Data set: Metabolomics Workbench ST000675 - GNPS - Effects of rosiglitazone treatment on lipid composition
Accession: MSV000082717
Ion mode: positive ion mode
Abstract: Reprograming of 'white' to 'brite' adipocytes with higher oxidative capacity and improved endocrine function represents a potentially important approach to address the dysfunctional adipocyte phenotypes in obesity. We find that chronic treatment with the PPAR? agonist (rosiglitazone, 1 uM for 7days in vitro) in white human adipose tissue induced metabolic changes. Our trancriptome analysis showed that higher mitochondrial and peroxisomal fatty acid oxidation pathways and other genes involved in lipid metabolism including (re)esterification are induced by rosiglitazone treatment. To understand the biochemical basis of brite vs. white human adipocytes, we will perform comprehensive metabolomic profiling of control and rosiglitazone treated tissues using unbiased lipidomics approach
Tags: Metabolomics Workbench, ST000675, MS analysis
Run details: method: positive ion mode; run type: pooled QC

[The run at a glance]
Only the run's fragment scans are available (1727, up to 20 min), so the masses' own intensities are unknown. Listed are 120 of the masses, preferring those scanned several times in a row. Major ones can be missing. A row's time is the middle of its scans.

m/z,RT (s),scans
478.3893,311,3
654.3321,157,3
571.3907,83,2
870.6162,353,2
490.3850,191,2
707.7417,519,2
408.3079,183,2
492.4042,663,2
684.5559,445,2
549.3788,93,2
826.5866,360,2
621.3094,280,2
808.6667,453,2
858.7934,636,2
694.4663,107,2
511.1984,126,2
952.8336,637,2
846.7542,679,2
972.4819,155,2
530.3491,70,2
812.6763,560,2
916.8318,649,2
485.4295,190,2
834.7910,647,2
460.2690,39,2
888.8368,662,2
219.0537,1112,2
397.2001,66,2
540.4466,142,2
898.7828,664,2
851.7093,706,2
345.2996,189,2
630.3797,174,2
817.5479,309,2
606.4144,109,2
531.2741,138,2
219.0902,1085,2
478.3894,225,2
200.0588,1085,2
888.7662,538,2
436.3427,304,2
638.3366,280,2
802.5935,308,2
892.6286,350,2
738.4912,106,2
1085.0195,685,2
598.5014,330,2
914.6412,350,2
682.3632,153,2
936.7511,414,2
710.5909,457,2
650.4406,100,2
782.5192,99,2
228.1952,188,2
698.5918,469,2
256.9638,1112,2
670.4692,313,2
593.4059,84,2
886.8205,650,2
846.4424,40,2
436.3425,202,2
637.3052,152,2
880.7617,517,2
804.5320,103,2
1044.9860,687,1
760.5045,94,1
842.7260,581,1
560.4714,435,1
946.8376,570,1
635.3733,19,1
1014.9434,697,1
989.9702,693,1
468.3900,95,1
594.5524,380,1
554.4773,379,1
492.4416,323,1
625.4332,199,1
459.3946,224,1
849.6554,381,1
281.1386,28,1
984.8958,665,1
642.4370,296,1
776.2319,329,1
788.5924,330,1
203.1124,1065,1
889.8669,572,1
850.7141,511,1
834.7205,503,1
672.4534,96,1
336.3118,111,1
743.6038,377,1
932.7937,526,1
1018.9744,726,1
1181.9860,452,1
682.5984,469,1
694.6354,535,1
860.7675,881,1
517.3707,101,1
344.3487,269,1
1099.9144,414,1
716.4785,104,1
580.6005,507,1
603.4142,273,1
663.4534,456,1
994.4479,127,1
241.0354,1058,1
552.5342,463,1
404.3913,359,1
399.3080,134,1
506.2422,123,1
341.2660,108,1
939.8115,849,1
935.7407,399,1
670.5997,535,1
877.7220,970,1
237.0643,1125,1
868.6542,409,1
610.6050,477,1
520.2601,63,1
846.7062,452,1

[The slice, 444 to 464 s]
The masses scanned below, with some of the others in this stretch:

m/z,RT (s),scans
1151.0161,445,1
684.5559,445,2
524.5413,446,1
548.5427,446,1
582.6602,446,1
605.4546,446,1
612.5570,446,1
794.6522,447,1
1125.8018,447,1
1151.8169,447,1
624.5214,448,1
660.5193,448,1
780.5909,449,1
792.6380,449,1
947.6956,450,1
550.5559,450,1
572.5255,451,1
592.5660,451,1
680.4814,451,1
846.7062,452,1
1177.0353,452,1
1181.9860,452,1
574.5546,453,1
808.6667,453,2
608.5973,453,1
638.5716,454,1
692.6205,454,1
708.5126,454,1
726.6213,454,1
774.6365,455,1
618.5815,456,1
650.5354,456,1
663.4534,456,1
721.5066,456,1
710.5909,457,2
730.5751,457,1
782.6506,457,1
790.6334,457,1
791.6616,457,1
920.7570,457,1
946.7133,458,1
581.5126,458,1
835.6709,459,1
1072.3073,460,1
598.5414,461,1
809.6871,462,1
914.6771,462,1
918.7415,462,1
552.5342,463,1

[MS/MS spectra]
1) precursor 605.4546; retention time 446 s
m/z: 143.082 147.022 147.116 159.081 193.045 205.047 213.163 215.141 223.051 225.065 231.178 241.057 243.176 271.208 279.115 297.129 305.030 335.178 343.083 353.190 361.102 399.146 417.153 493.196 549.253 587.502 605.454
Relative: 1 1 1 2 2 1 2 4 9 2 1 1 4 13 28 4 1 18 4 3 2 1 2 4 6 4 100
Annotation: Tentative composition C35H66KO5+.
Annotated peaks:
  605.454 C35H66KO5+ (precursor)
  279.115 C17H20KO+
  271.208 C19H27O+
  243.176 C17H23O+
  223.051 C13H12KO+
  159.081 C11H11O+

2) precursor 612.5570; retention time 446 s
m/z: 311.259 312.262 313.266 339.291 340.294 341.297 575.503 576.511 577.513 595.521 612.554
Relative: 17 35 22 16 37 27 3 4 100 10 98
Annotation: Tentative composition C37H74NO5+. The call may need more than this one scan.

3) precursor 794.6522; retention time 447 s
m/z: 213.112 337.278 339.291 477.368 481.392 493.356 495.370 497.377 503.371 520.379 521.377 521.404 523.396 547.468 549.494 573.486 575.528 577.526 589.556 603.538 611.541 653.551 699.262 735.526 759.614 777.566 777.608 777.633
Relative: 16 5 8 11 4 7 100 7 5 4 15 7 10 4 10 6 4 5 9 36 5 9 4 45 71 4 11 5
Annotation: Tentative composition C47H88NO8+.
Annotated peaks:
  759.614 C47H83O7+
  603.538 C39H71O4+
  589.556 C39H73O3+
  521.404 C28H57O8+
  495.370 C29H51O6+
  493.356 C29H49O6+
  339.291 C21H39O3+
  213.112 C11H17O4+

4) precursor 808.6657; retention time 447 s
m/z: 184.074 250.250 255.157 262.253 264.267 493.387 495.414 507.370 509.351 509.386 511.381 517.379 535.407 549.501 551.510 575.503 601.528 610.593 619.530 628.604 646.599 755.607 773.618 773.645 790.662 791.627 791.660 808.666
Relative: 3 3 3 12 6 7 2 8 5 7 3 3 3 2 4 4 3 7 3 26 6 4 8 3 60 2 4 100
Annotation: A weak lead: HexCer 42:3;O2, C48H89NO8, [M+H]+.
Annotated peaks:
  808.666 C48H90NO8+ (precursor)
  790.662 C48H88NO7+
  646.599 C38H80NO6+
  628.604 C42H78NO2+
  619.530 C39H71O5+
  610.593 C42H76NO+
  575.503 C37H67O4+
  509.386 C30H53O6+
  509.351 C29H49O7+
  507.370 C30H51O6+
  493.387 C30H53O5+
  262.253 C18H32N+

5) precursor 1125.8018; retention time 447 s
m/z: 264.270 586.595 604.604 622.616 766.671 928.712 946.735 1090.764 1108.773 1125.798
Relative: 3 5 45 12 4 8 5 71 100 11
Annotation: Likely formula C58H109NO18 ([M+NH4]+, ion C58H113N2O18+). Likely class: Sphingolipids.
Annotated peaks:
  1125.798 C58H113N2O18+ (precursor)
  1108.773 C58H110NO18+
  1090.764 C58H108NO17+
  946.735 C56H100NO10+
  928.712 C52H98NO12+
  622.616 C40H80NO3+
Possible structures for C58H109NO18 [M+NH4]+ (probability):
  7% CCCCCCCCCCCCCC=CC(O)C(COC1OC(CO)C(OC2OC(CO)C(OC3OC(CO)C(O)C(O)C3O)C(O)C2O)C(O)C1O)NC(=O)CCCCCCCCCCCCCCCCCCCCC
  6% iGb3Cer d18:0/22:1, CCCCCCCCC=CCCCCCCCCCCCC(=O)NC(COC1OC(CO)C(OC2OC(CO)C(O)C(OC3OC(CO)C(O)C(O)C3O)C2O)C(O)C1O)C(O)CCCCCCCCCCCCCCC
  3% CCCCCCCCCCCCCC=CC(O)C(COC1OC(COC2OC(CO)C(OC3OC(CO)C(O)C(O)C3O)C(O)C2O)C(O)C(O)C1O)NC(=O)CCCCCCCCCCCCCCCCCCCCC
  84% not listed

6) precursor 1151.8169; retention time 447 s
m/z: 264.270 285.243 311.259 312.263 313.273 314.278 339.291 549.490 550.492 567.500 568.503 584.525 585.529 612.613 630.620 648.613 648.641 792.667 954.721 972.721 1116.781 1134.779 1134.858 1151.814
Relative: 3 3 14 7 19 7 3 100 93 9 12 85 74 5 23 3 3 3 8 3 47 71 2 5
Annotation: The ion is C60H115N2O18+. Another ion of the same compound would help confirm this. Some main peaks are unassigned, so the spectrum may be mixed.

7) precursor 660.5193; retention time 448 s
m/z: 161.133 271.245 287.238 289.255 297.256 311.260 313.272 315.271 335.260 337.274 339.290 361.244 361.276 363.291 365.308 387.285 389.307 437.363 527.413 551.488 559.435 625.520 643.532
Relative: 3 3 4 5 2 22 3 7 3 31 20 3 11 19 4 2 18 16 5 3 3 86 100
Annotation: Tentative composition C40H70NO6+.

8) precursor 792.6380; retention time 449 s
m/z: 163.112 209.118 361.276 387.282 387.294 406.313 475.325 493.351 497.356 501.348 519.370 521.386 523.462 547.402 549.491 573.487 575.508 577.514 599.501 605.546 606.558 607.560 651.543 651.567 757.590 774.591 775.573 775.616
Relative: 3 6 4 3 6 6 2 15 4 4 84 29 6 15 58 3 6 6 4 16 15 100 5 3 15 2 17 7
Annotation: Tentative composition C44H89NO8P+. What was isolated is the M+2 isotope of that ion.

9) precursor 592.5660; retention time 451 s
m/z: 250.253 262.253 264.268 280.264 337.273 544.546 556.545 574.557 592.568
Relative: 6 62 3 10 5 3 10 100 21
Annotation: A weak lead: Cer 38:2;O2, C38H73NO3, [M+H]+.
Annotated peaks:
  592.568 C38H74NO3+ (precursor)
  574.557 C38H72NO2+
  556.545 C38H70NO+
  337.273 C21H37O3+
  280.264 C18H34NO+
  262.253 C18H32N+
  250.253 C17H32N+

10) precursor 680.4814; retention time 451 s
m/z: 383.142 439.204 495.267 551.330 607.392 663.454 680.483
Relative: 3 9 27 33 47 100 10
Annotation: Likely Tris(2,4-di-tert-butylphenyl)phosphate, CC(C)(C)c1ccc(OP(=O)(Oc2ccc(C(C)(C)C)cc2C(C)(C)C)Oc2ccc(C(C)(C)C)cc2C(C)(C)C)c(C(C)(C)C)c1 (C42H63O4P, [M+NH4]+). Likely class: Organic phosphoric acids and derivatives.
Annotated peaks:
  680.483 C42H67NO4P+ (precursor)
  663.454 C42H64O4P+
  607.392 C38H56O4P+
  551.330 C34H48O4P+
  495.267 C30H40O4P+
  439.204 C26H32O4P+
Possible structures for C42H63O4P [M+NH4]+ (probability):
  73% Tris(2,4-di-tert-butylphenyl)phosphate, CC(C)(C)c1ccc(OP(=O)(Oc2ccc(C(C)(C)C)cc2C(C)(C)C)Oc2ccc(C(C)(C)C)cc2C(C)(C)C)c(C(C)(C)C)c1
  4% tris(3,5-ditert-butylphenyl) phosphate, CC(C)(C)c1cc(OP(=O)(Oc2cc(C(C)(C)C)cc(C(C)(C)C)c2)Oc2cc(C(C)(C)C)cc(C(C)(C)C)c2)cc(C(C)(C)C)c1
  23% not listed

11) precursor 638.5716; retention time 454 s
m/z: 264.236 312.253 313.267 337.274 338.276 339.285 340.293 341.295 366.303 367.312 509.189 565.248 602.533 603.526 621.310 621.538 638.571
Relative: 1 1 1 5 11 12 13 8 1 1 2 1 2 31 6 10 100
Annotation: The ion is C39H76NO5+.

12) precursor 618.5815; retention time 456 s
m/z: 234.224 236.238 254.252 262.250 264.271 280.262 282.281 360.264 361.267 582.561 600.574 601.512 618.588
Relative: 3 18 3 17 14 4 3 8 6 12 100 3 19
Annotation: Losses from the precursor: H2O to 600.574, 2 H2O to 582.561. Ranked ion formulas (unconfirmed): C40H76NO3+, score 0.95. The first would be C40H75NO3 as [M+H]+. If C40H76NO3+: assigned product ions: 600.574 C40H74NO2+, 582.561 C40H72NO+, 264.271 C18H34N+, 236.238 C16H30N+.

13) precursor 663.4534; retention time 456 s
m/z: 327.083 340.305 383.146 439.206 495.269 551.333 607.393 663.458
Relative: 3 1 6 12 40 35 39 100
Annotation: Elutes with scan 10, and the two masses fit one molecule, C42H63O4P, as [M+NH4]+ there and [M+H]+ here. Level 2: Tris(2,4-di-tert-butylphenyl)phosphate | C42H63O4P | [M+H]+ | CC(C)(C)c1ccc(OP(=O)(Oc2ccc(C(C)(C)C)cc2C(C)(C)C)Oc2ccc(C(C)(C)C)cc2C(C)(C)C)c(C(C)(C)C)c1. Class: Organic acids and derivatives > Organic phosphoric acids and derivatives.
Annotated peaks:
  663.458 C42H64O4P+ (precursor)
  607.393 C38H56O4P+
  551.333 C34H48O4P+
  495.269 C30H40O4P+
  439.206 C26H32O4P+

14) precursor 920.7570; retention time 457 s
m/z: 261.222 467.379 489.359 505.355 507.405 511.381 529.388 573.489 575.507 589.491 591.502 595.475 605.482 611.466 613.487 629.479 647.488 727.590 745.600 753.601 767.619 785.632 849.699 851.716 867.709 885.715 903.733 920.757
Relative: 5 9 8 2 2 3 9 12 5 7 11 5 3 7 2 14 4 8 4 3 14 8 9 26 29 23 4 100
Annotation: Tentative composition C55H102NO9+. A better scan would help confirm this.
Annotated peaks:
  920.757 C55H102NO9+ (precursor)
  903.733 C55H99O9+
  885.715 C55H97O8+
  867.709 C55H95O7+
  849.699 C55H93O6+
  745.600 C46H81O7+
  647.488 C39H67O7+
  605.482 C37H65O6+
  591.502 C37H67O5+
  575.507 C37H67O4+
  573.489 C37H65O4+
  507.405 C31H55O5+
  505.355 C30H49O6+
  489.359 C30H49O5+
  467.379 C31H49NO2+•
  261.222 C18H29O+

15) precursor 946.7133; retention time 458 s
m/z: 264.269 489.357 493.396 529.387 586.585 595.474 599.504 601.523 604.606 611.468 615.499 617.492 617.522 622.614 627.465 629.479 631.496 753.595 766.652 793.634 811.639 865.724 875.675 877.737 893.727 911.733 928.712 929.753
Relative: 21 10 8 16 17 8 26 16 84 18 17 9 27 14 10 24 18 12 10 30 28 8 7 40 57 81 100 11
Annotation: Tentative composition C52H100NO13+. A better scan would help confirm this.

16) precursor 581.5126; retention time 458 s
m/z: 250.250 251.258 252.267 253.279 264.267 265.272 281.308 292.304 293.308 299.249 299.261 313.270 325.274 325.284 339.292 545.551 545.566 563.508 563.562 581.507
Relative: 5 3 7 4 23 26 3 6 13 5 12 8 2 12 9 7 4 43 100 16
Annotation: Tentative composition C36H69O5+. A better scan would help confirm this. Some main peaks are unassigned, so the spectrum may be mixed.

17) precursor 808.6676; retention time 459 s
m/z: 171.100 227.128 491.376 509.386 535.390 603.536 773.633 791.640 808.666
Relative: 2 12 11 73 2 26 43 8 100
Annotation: Tentative composition C48H90NO8+.
Annotated peaks:
  808.666 C48H90NO8+ (precursor)
  791.640 C48H87O8+
  773.633 C48H85O7+
  603.536 C39H71O4+
  509.386 C30H53O6+
  491.376 C30H51O5+
  227.128 C12H19O4+

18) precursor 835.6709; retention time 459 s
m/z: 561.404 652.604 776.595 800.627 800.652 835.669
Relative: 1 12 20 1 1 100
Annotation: Likely formula C47H93N2O6P ([M+Na]+, ion C47H93N2NaO6P+).
Annotated peaks:
  835.669 C47H93N2NaO6P+ (precursor)
  776.595 C44H84NNaO6P+

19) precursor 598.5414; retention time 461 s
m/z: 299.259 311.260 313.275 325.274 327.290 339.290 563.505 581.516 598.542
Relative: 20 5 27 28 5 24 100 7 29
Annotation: Lipid: DG 33:1 (C36H68O5, [M+NH4]+).
Annotated peaks:
  598.542 C36H72NO5+ (precursor)
  581.516 C36H69O5+
  563.505 C36H67O4+
  339.290 C21H39O3+
  327.290 C20H39O3+
  325.274 C20H37O3+
  313.275 C19H37O3+
  311.260 C19H35O3+
  299.259 C18H35O3+

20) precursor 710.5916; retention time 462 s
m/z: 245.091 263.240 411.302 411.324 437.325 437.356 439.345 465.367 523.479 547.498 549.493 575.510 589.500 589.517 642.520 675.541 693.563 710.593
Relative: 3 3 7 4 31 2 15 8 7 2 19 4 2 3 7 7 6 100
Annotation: Tentative composition C42H80NO7+. A better scan would help confirm this.
Annotated peaks:
  710.593 C42H80NO7+ (precursor)
  642.520 C41H70O5+•
  589.517 C38H69O4+
  575.510 C40H65NO+•
  439.345 C26H47O5+
  437.325 C26H45O5+

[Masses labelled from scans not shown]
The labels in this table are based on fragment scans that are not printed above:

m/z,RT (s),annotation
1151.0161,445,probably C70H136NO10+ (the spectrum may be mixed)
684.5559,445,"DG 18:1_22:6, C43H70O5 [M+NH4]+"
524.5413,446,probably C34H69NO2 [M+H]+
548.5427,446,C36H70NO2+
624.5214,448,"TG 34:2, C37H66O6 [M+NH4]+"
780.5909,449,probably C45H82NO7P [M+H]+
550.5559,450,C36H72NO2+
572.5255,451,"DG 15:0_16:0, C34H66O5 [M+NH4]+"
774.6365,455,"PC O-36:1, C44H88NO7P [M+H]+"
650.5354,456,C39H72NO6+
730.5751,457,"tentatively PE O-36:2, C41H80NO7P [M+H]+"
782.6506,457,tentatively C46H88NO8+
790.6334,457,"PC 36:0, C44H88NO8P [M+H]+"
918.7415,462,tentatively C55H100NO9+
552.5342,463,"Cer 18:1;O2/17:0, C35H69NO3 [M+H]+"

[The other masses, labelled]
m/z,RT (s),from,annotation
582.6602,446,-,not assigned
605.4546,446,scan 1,tentatively C35H66KO5+
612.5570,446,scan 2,tentatively C37H74NO5+
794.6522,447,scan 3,tentatively C47H88NO8+
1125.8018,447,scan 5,probably C58H109NO18 [M+NH4]+
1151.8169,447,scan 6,probably C60H115N2O18+ (the spectrum may be mixed)
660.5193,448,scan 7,tentatively C40H70NO6+
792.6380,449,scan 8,perhaps an isotope peak of C44H89NO8P+
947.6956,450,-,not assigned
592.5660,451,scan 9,"tentatively Cer 38:2;O2, C38H73NO3 [M+H]+"
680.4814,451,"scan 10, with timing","probably [M+NH4]+ of the molecule that gives 663.4534 (putatively Tris(2,4-di-tert-butylphenyl)phosphate), usually a lab contaminant"
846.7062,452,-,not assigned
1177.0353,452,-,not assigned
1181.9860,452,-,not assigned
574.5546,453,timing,probably [M+H-H2O]+ of the molecule that gives 592.5660 (tentatively Cer 38:2;O2)
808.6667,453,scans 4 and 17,"tentatively HexCer 42:3;O2, C48H89NO8 [M+H]+"
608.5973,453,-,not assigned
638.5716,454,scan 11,probably C39H76NO5+
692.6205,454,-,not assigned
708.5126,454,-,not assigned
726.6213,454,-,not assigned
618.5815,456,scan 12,not assigned
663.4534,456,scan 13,"putatively Tris(2,4-di-tert-butylphenyl)phosphate, C42H63O4P [M+H]+, usually a lab contaminant"
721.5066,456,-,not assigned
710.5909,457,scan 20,tentatively C42H80NO7+
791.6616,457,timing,probably [M+NH4]+ of the molecule that gives 774.6365 (PC O-36:1)
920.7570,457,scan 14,tentatively C55H102NO9+
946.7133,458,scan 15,tentatively C52H100NO13+
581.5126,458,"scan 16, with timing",probably [M+H]+ of the molecule that gives 598.5414 (DG 33:1)
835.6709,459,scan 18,probably C47H93N2O6P [M+Na]+
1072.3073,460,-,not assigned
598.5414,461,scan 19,"DG 33:1, C36H68O5 [M+NH4]+"
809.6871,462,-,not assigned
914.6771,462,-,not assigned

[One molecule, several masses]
- At 451 s, 2 masses probably come from one molecule, tentatively Cer 38:2;O2 (C38H73NO3): 592.5660 [M+H]+ and 574.5546 [M+H-H2O]+.
- At 455 s, 2 masses probably come from one molecule, PC O-36:1 (C44H88NO7P): 774.6365 [M+H]+ and 791.6616 [M+NH4]+.
- At 456 s, 2 masses probably come from one molecule, putatively Tris(2,4-di-tert-butylphenyl)phosphate (C42H63O4P), usually a lab contaminant: 663.4534 [M+H]+ and 680.4814 [M+NH4]+.
- At 461 s, 2 masses probably come from one molecule, DG 33:1 (C36H68O5): 598.5414 [M+NH4]+ and 581.5126 [M+H]+.